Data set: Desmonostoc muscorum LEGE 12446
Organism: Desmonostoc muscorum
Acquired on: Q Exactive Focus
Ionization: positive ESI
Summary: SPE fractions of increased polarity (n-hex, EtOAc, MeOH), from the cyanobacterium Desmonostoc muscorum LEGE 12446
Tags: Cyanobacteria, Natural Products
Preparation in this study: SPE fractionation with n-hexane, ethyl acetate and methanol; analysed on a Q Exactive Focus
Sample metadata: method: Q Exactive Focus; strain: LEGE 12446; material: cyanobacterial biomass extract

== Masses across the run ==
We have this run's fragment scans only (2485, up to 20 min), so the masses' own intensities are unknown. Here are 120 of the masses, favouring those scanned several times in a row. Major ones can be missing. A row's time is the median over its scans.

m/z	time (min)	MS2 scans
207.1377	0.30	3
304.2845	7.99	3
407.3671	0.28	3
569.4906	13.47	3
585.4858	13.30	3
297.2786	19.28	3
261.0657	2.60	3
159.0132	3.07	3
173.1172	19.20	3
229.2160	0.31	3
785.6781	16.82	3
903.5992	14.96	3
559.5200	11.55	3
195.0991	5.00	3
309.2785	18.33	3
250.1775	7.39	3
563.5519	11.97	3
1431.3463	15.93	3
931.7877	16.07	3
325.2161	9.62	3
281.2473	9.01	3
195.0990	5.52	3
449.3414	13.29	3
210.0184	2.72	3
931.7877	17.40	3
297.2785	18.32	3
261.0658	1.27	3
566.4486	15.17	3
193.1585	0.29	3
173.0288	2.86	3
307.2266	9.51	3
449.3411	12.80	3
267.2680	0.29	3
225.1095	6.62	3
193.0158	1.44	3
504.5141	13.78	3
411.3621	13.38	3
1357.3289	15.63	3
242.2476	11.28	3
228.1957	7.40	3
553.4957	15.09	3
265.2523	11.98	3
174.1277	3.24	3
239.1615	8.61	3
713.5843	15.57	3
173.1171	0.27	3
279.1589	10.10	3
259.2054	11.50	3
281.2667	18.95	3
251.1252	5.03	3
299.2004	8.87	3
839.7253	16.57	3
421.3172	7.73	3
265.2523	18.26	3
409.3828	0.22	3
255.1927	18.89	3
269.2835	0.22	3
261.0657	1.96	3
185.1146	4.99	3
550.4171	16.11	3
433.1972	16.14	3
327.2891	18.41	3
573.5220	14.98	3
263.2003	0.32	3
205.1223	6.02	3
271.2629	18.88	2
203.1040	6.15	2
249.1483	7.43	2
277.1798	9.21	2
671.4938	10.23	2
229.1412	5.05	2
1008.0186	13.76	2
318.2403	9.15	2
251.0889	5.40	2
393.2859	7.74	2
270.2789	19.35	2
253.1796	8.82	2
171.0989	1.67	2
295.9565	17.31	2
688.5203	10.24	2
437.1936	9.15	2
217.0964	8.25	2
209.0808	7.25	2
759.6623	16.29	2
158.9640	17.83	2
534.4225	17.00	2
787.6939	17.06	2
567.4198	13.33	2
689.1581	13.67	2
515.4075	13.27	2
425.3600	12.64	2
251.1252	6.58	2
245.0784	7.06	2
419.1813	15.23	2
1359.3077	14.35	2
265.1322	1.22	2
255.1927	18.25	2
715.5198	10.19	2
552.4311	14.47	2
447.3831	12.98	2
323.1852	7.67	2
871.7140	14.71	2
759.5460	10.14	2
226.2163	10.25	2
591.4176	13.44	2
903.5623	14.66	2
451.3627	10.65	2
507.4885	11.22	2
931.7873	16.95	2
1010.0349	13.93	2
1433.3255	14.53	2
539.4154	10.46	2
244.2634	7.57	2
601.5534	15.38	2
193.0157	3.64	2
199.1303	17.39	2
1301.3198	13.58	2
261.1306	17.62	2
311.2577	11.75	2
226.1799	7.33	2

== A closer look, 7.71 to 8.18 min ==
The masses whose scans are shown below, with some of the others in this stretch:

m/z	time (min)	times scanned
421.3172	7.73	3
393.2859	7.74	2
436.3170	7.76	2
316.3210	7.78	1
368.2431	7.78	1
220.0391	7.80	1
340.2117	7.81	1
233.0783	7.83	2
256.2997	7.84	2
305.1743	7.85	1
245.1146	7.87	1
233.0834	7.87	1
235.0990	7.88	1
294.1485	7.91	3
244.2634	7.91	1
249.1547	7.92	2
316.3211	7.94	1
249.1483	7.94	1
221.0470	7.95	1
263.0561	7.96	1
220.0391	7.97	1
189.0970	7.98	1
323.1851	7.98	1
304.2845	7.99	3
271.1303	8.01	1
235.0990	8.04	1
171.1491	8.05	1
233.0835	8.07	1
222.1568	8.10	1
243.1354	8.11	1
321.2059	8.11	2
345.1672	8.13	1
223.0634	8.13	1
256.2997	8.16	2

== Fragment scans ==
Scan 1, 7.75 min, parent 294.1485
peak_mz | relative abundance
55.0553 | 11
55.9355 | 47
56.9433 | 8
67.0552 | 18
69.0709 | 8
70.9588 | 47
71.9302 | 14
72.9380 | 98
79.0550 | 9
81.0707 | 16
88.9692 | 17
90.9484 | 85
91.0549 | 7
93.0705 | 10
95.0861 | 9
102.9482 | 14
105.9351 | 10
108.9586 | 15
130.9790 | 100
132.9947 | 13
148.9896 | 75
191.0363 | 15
Reads as iron adduct ion (FeC13H29NONa+).

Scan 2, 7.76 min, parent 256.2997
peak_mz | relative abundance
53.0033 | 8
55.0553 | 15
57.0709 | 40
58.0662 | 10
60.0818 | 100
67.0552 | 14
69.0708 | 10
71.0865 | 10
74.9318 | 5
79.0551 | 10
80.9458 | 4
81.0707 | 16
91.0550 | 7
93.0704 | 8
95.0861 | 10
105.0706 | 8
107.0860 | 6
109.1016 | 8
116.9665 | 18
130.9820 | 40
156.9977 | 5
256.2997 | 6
Composition C17H38N+; not identified further.
Assigned peaks:
  55.0553 C4H7+
  57.0709 C4H9+
  69.0708 C5H9+
  71.0865 C5H11+
  256.2997 C17H38N+ (precursor)

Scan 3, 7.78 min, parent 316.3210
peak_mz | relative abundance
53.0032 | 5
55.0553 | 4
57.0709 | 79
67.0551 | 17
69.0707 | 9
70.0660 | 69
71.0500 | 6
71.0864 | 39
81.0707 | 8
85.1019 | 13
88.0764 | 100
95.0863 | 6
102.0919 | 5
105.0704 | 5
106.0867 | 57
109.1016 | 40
Composition C19H42NO2+; not identified further.
Assigned peaks:
  55.0553 C4H7+
  57.0709 C4H9+
  67.0551 C5H7+
  69.0707 C5H9+
  71.0500 C4H7O+
  71.0864 C5H11+
  81.0707 C6H9+
  85.1019 C6H13+
  95.0863 C7H11+
  109.1016 C8H13+

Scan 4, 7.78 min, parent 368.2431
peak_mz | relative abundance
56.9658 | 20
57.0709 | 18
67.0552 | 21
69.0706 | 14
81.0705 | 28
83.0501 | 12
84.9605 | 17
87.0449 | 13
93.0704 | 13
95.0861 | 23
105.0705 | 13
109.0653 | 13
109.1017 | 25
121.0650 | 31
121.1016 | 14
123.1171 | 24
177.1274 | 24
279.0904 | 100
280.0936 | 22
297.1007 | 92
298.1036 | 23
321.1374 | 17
Best ion formula, uncertain: C20H34NO5+.
Assigned peaks:
  57.0709 C4H9+
  67.0552 C5H7+
  69.0706 C5H9+
  81.0705 C6H9+
  83.0501 C5H7O+
  87.0449 C4H7O2+
  93.0704 C7H9+
  95.0861 C7H11+
  105.0705 C8H9+
  109.0653 C7H9O+
  109.1017 C8H13+
  121.0650 C8H9O+
  121.1016 C9H13+
  123.1171 C9H15+
  177.1274 C12H17O+
Possible structures for C20H30O5 [M+NH4]+ (probability):
  C=C1CCC2C(C)(CO)C(O)CCC2(C)C1CC(O)C1=CCOC1=O: 0.14
  14-deoxy-11-hydroxyandrographolide, C=C1CCC2C(C)(CO)C(O)CCC2(C)C1C(O)CC1=CCOC1=O: 0.14
  C=C1CCC2C(C)(CO)C(O)CCC2(C)C1CCC1=C(O)COC1=O: 0.06
  none of these: 0.66

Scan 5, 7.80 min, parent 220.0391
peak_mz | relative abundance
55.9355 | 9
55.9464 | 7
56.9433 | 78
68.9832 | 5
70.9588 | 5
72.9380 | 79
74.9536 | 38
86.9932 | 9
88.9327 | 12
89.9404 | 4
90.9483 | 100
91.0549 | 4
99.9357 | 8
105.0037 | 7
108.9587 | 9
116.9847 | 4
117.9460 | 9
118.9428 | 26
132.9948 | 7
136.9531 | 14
Reads as inorganic or metal-containing ion.

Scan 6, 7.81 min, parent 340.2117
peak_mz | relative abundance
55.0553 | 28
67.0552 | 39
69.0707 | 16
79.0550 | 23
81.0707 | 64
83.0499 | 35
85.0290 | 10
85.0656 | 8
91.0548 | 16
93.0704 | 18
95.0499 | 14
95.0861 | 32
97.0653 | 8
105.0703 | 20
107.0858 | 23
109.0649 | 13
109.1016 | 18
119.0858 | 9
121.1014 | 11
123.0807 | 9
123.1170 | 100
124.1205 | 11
C18H30NO5+; most likely C18H26O5 as [M+NH4]+. No structure assigned.
Assigned peaks:
  55.0553 C4H7+
  67.0552 C5H7+
  69.0707 C5H9+
  79.0550 C6H7+
  81.0707 C6H9+
  83.0499 C5H7O+
  85.0290 C4H5O2+
  85.0656 C5H9O+
  91.0548 C7H7+
  93.0704 C7H9+
  95.0499 C6H7O+
  95.0861 C7H11+
  97.0653 C6H9O+
  105.0703 C8H9+
  107.0858 C8H11+
  109.0649 C7H9O+
  109.1016 C8H13+
  119.0858 C9H11+
  121.1014 C9H13+
  123.0807 C8H11O+
  123.1170 C9H15+

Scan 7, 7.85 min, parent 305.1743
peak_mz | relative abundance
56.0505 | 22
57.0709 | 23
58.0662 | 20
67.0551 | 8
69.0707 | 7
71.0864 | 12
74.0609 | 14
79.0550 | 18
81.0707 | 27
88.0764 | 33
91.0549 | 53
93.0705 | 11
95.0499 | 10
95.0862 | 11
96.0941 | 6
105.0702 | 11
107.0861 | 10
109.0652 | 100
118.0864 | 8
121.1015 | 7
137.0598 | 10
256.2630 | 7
Composition C18H25O4+; not identified further.
Assigned peaks:
  57.0709 C4H9+
  67.0551 C5H7+
  69.0707 C5H9+
  71.0864 C5H11+
  79.0550 C6H7+
  81.0707 C6H9+
  91.0549 C7H7+
  93.0705 C7H9+
  95.0499 C6H7O+
  95.0862 C7H11+
  105.0702 C8H9+
  107.0861 C8H11+
  109.0652 C7H9O+
  121.1015 C9H13+
  137.0598 C8H9O2+

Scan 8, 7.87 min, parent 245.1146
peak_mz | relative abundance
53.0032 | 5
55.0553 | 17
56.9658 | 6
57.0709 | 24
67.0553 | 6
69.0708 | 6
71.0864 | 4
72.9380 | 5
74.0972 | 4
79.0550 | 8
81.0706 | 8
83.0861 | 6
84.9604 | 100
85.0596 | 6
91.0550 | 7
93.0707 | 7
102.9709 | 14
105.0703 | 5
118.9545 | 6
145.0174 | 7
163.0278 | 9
Fragments with one fitting formula: 93.0707 C7H9+, 91.0550 C7H7+, 83.0861 C6H11+, 81.0706 C6H9+, 79.0550 C6H7+, 69.0708 C5H9+. Formula: undetermined. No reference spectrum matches.

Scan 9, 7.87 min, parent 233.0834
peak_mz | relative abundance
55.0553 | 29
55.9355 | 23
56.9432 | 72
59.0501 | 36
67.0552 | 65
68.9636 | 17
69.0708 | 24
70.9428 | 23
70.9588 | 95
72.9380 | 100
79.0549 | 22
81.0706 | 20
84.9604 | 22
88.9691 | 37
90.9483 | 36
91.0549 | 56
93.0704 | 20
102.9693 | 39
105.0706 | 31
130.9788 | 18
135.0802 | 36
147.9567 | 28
Reads as iron adduct ion (FeC9H21O3+).

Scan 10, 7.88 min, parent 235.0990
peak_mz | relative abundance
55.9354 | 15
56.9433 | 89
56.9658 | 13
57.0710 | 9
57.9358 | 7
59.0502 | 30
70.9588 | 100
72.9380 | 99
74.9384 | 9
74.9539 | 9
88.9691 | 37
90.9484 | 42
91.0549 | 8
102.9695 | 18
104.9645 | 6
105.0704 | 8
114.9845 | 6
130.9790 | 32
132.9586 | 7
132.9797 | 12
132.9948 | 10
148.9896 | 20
Reads as iron adduct ion (FeC9H23O3+).

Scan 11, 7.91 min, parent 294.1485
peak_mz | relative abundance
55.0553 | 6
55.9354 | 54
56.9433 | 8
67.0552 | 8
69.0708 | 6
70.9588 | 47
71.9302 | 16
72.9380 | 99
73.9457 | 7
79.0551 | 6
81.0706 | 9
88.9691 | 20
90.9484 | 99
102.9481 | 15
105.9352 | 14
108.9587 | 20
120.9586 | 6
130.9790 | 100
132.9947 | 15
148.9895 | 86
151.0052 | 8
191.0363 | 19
Reads as iron adduct ion (FeC13H29NONa+).

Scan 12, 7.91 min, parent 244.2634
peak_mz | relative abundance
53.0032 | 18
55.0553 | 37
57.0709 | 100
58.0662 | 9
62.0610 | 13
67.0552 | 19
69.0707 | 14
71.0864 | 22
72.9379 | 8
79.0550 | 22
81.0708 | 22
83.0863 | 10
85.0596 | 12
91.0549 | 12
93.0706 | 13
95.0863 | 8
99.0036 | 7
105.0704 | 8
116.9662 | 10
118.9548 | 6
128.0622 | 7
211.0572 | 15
C15H34NO+; most likely C15H30O as [M+NH4]+. No structure assigned.
Assigned peaks:
  55.0553 C4H7+
  57.0709 C4H9+
  67.0552 C5H7+
  69.0707 C5H9+
  71.0864 C5H11+
  81.0708 C6H9+
  83.0863 C6H11+
  95.0863 C7H11+

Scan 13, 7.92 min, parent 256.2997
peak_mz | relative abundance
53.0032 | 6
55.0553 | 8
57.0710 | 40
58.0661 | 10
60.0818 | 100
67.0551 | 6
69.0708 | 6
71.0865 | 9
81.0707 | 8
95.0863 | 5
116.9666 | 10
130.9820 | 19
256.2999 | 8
Composition C17H38N+; not identified further.
Assigned peaks:
  55.0553 C4H7+
  57.0710 C4H9+
  69.0708 C5H9+
  71.0865 C5H11+
  256.2999 C17H38N+ (precursor)

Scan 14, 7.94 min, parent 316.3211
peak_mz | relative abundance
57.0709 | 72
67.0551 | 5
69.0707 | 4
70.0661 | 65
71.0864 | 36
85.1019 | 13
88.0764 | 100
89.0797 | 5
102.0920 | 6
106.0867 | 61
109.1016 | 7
Composition C19H42NO2+; not identified further.
Assigned peaks:
  57.0709 C4H9+
  67.0551 C5H7+
  69.0707 C5H9+
  71.0864 C5H11+
  85.1019 C6H13+
  109.1016 C8H13+

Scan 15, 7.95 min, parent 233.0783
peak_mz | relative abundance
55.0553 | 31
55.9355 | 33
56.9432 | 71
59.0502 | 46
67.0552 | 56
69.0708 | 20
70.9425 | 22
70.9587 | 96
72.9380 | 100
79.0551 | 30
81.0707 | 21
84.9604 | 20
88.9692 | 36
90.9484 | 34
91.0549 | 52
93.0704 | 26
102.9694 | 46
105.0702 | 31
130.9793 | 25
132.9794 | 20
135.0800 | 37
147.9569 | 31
C11H14NaO4+; most likely C11H14O4 as [M+Na]+. No structure assigned. Some main peaks are unassigned, so the spectrum may be mixed.

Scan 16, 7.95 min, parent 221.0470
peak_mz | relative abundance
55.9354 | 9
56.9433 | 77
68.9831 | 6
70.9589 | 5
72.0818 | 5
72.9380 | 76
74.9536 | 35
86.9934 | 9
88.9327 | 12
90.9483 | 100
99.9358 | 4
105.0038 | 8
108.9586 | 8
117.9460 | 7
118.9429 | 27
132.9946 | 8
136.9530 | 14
Reads as inorganic or metal-containing ion.

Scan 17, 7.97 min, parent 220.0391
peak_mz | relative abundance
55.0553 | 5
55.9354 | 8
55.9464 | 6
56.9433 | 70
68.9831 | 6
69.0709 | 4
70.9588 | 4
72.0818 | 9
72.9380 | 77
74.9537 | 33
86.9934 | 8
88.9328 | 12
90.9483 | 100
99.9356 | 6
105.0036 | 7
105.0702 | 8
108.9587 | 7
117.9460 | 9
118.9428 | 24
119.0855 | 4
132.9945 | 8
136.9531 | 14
Reads as inorganic or metal-containing ion.

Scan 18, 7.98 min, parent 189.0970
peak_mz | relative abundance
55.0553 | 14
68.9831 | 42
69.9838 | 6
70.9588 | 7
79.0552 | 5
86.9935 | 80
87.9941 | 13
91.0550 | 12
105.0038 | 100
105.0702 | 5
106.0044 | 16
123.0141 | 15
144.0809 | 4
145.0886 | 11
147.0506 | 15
Neutral losses: C3H6 to 147.0506. Formula: undetermined. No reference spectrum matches.

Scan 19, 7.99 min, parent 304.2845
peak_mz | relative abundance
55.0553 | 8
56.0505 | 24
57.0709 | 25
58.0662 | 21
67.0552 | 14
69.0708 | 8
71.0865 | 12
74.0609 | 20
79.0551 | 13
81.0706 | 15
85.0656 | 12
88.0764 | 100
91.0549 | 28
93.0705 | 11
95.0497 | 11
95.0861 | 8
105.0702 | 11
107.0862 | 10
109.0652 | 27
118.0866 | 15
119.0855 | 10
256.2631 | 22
[M+H]+ of C17H37NO3; a weak lead is N,N-bis(2-hydroxyethyl)tridecan-1-amine oxide, CCCCCCCCCCCCC[N+]([O-])(CCO)CCO or something close to it. This scan alone may not settle the call.
Assigned peaks:
  55.0553 C4H7+
  56.0505 C3H6N+
  57.0709 C4H9+
  58.0662 C3H8N+
  67.0552 C5H7+
  69.0708 C5H9+
  71.0865 C5H11+
  74.0609 C3H8NO+
  79.0551 C6H7+
  81.0706 C6H9+
  85.0656 C5H9O+
  88.0764 C4H10NO+
  91.0549 C7H7+
  93.0705 C7H9+
  95.0497 C6H7O+
  95.0861 C7H11+
  105.0702 C8H9+
  107.0862 C8H11+
  109.0652 C7H9O+
  118.0866 C5H12NO2+
  119.0855 C9H11+

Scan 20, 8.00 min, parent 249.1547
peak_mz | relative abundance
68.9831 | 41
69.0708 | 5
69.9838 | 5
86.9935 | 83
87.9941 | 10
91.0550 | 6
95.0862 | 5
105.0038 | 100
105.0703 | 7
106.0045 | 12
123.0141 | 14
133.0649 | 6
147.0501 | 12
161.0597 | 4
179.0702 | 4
Fragments with one fitting formula: 69.0708 C5H9+. Formula: undetermined. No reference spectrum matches.

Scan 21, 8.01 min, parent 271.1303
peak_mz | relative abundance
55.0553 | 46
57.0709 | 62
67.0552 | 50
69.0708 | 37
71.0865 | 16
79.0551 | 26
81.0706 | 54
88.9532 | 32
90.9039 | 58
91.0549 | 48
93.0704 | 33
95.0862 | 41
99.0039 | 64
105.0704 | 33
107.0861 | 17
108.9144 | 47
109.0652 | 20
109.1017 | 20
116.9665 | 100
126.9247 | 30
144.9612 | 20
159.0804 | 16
Best ion formula, uncertain: C15H20NaO3+.
Assigned peaks:
  55.0553 C4H7+
  57.0709 C4H9+
  67.0552 C5H7+
  69.0708 C5H9+
  71.0865 C5H11+
  79.0551 C6H7+
  81.0706 C6H9+
  91.0549 C7H7+
  93.0704 C7H9+
  95.0862 C7H11+
  105.0704 C8H9+
  107.0861 C8H11+
  109.0652 C7H9O+
  109.1017 C8H13+
  159.0804 C11H11O+
Possible structures for C15H20O3 [M+Na]+ (probability):
  CC1CC(=O)C23C(C)C(C(=O)O)=CC2(C)CCC13: 0.13
  none of these: 0.87

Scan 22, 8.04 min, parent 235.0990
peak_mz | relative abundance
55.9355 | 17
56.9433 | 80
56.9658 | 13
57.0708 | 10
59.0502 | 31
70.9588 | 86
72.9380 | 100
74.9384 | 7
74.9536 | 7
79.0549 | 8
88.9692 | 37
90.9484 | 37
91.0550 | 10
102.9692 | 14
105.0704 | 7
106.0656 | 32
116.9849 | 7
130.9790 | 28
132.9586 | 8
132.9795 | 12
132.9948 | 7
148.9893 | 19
Reads as iron adduct ion (FeC9H23O3+).

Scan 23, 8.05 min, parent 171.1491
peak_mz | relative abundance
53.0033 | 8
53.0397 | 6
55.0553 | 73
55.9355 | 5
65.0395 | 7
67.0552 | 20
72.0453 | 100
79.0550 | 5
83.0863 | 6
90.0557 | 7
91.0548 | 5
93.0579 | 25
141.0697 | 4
Tentatively 3-Cyclohexyl-1,1-dimethylurea, CN(C)C(=O)NC1CCCCC1 (C9H18N2O, [M+H]+).
Assigned peaks:
  53.0033 C3HO+
  53.0397 C4H5+
  55.0553 C4H7+
  65.0395 C5H5+
  67.0552 C5H7+
  72.0453 C3H6NO+ (loss of C6H13N)
  79.0550 C6H7+
  83.0863 C6H11+ (loss of C3H8N2O)
  91.0548 C7H7+
  93.0579 C6H7N+•
Possible structures for C9H18N2O [M+H]+ (probability):
  3-Cyclohexyl-1,1-dimethylurea, CN(C)C(=O)NC1CCCCC1: 0.52
  none of these: 0.48

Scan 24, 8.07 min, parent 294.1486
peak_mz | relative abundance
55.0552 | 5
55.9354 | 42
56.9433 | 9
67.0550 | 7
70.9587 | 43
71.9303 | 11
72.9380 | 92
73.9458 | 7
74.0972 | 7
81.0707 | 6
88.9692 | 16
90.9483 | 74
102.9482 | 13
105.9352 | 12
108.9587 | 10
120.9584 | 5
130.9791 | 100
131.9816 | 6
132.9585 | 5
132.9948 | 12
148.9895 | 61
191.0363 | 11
Reads as iron adduct ion (FeC13H29NONa+).

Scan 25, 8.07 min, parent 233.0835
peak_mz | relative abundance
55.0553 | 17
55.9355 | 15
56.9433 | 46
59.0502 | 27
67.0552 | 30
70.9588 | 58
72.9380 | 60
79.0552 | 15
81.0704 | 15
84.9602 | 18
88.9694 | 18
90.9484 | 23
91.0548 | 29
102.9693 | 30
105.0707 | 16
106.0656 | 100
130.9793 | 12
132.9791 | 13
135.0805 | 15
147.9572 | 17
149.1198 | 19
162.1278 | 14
Reads as iron adduct ion (FeC9H21O3+).

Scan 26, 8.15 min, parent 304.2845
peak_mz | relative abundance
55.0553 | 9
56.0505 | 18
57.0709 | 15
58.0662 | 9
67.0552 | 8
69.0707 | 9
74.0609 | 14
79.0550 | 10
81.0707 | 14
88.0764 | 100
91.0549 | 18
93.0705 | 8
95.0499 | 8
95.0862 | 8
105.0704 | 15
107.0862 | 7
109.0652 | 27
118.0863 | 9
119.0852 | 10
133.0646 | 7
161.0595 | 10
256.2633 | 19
[M+H]+ of C17H37NO3; a weak lead is N,N-bis(2-hydroxyethyl)tridecan-1-amine oxide, CCCCCCCCCCCCC[N+]([O-])(CCO)CCO or something close to it.
Assigned peaks:
  55.0553 C4H7+
  56.0505 C3H6N+
  57.0709 C4H9+
  58.0662 C3H8N+
  67.0552 C5H7+
  69.0707 C5H9+
  74.0609 C3H8NO+
  79.0550 C6H7+
  81.0707 C6H9+
  88.0764 C4H10NO+
  91.0549 C7H7+
  93.0705 C7H9+
  95.0499 C6H7O+
  95.0862 C7H11+
  105.0704 C8H9+
  107.0862 C8H11+
  109.0652 C7H9O+
  118.0863 C5H12NO2+
  119.0852 C9H11+

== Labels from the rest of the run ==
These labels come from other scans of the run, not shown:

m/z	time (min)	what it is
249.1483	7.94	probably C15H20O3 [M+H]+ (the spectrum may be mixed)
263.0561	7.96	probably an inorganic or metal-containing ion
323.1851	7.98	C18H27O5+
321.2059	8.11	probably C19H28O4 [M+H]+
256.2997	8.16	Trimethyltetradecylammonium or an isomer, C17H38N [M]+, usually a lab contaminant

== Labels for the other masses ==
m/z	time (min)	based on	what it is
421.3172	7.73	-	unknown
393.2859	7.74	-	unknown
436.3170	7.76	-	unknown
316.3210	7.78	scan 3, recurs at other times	C19H42NO2+ (perhaps background, or a peak's tail)
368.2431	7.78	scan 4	tentatively C20H34NO5+
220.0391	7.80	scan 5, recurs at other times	probably an inorganic or metal-containing ion (perhaps background, or a peak's tail)
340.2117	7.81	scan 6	probably C18H26O5 [M+NH4]+
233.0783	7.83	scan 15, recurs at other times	probably C11H14O4 [M+Na]+ (the spectrum may be mixed) (perhaps background, or a peak's tail)
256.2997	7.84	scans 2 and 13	C17H38N+
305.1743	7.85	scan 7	C18H25O4+
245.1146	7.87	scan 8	unknown
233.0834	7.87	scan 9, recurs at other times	probably an iron adduct ion (perhaps background, or a peak's tail)
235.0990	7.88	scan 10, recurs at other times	probably an iron adduct ion (perhaps background, or a peak's tail)
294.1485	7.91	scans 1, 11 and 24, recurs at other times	probably an iron adduct ion (perhaps background, or a peak's tail)
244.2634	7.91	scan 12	probably C15H30O [M+NH4]+
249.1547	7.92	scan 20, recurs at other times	unknown (perhaps background, or a peak's tail)
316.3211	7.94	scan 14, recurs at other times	C19H42NO2+ (perhaps background, or a peak's tail)
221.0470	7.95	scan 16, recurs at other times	probably an inorganic or metal-containing ion (perhaps background, or a peak's tail)
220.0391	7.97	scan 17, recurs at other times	probably an inorganic or metal-containing ion (perhaps background, or a peak's tail)
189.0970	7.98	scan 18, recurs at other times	unknown (perhaps background, or a peak's tail)
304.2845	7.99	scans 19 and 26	tentatively N,N-bis(2-hydroxyethyl)tridecan-1-amine oxide or an isomer, C17H37NO3 [M+H]+, usually a lab contaminant
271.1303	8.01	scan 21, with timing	probably [M+Na]+ of the molecule that gives 249.1483 (C15H20O3)
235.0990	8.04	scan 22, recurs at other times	probably an iron adduct ion (perhaps background, or a peak's tail)
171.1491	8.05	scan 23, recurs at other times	tentatively 3-Cyclohexyl-1,1-dimethylurea, C9H18N2O [M+H]+ (perhaps background, or a peak's tail)
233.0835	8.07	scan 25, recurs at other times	probably an iron adduct ion (perhaps background, or a peak's tail)
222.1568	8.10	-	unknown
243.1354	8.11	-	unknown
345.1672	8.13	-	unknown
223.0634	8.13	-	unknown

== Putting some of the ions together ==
- At 7.94 min, 2 masses probably come from one molecule, C15H20O3: 249.1483 [M+H]+ and 271.1303 [M+Na]+.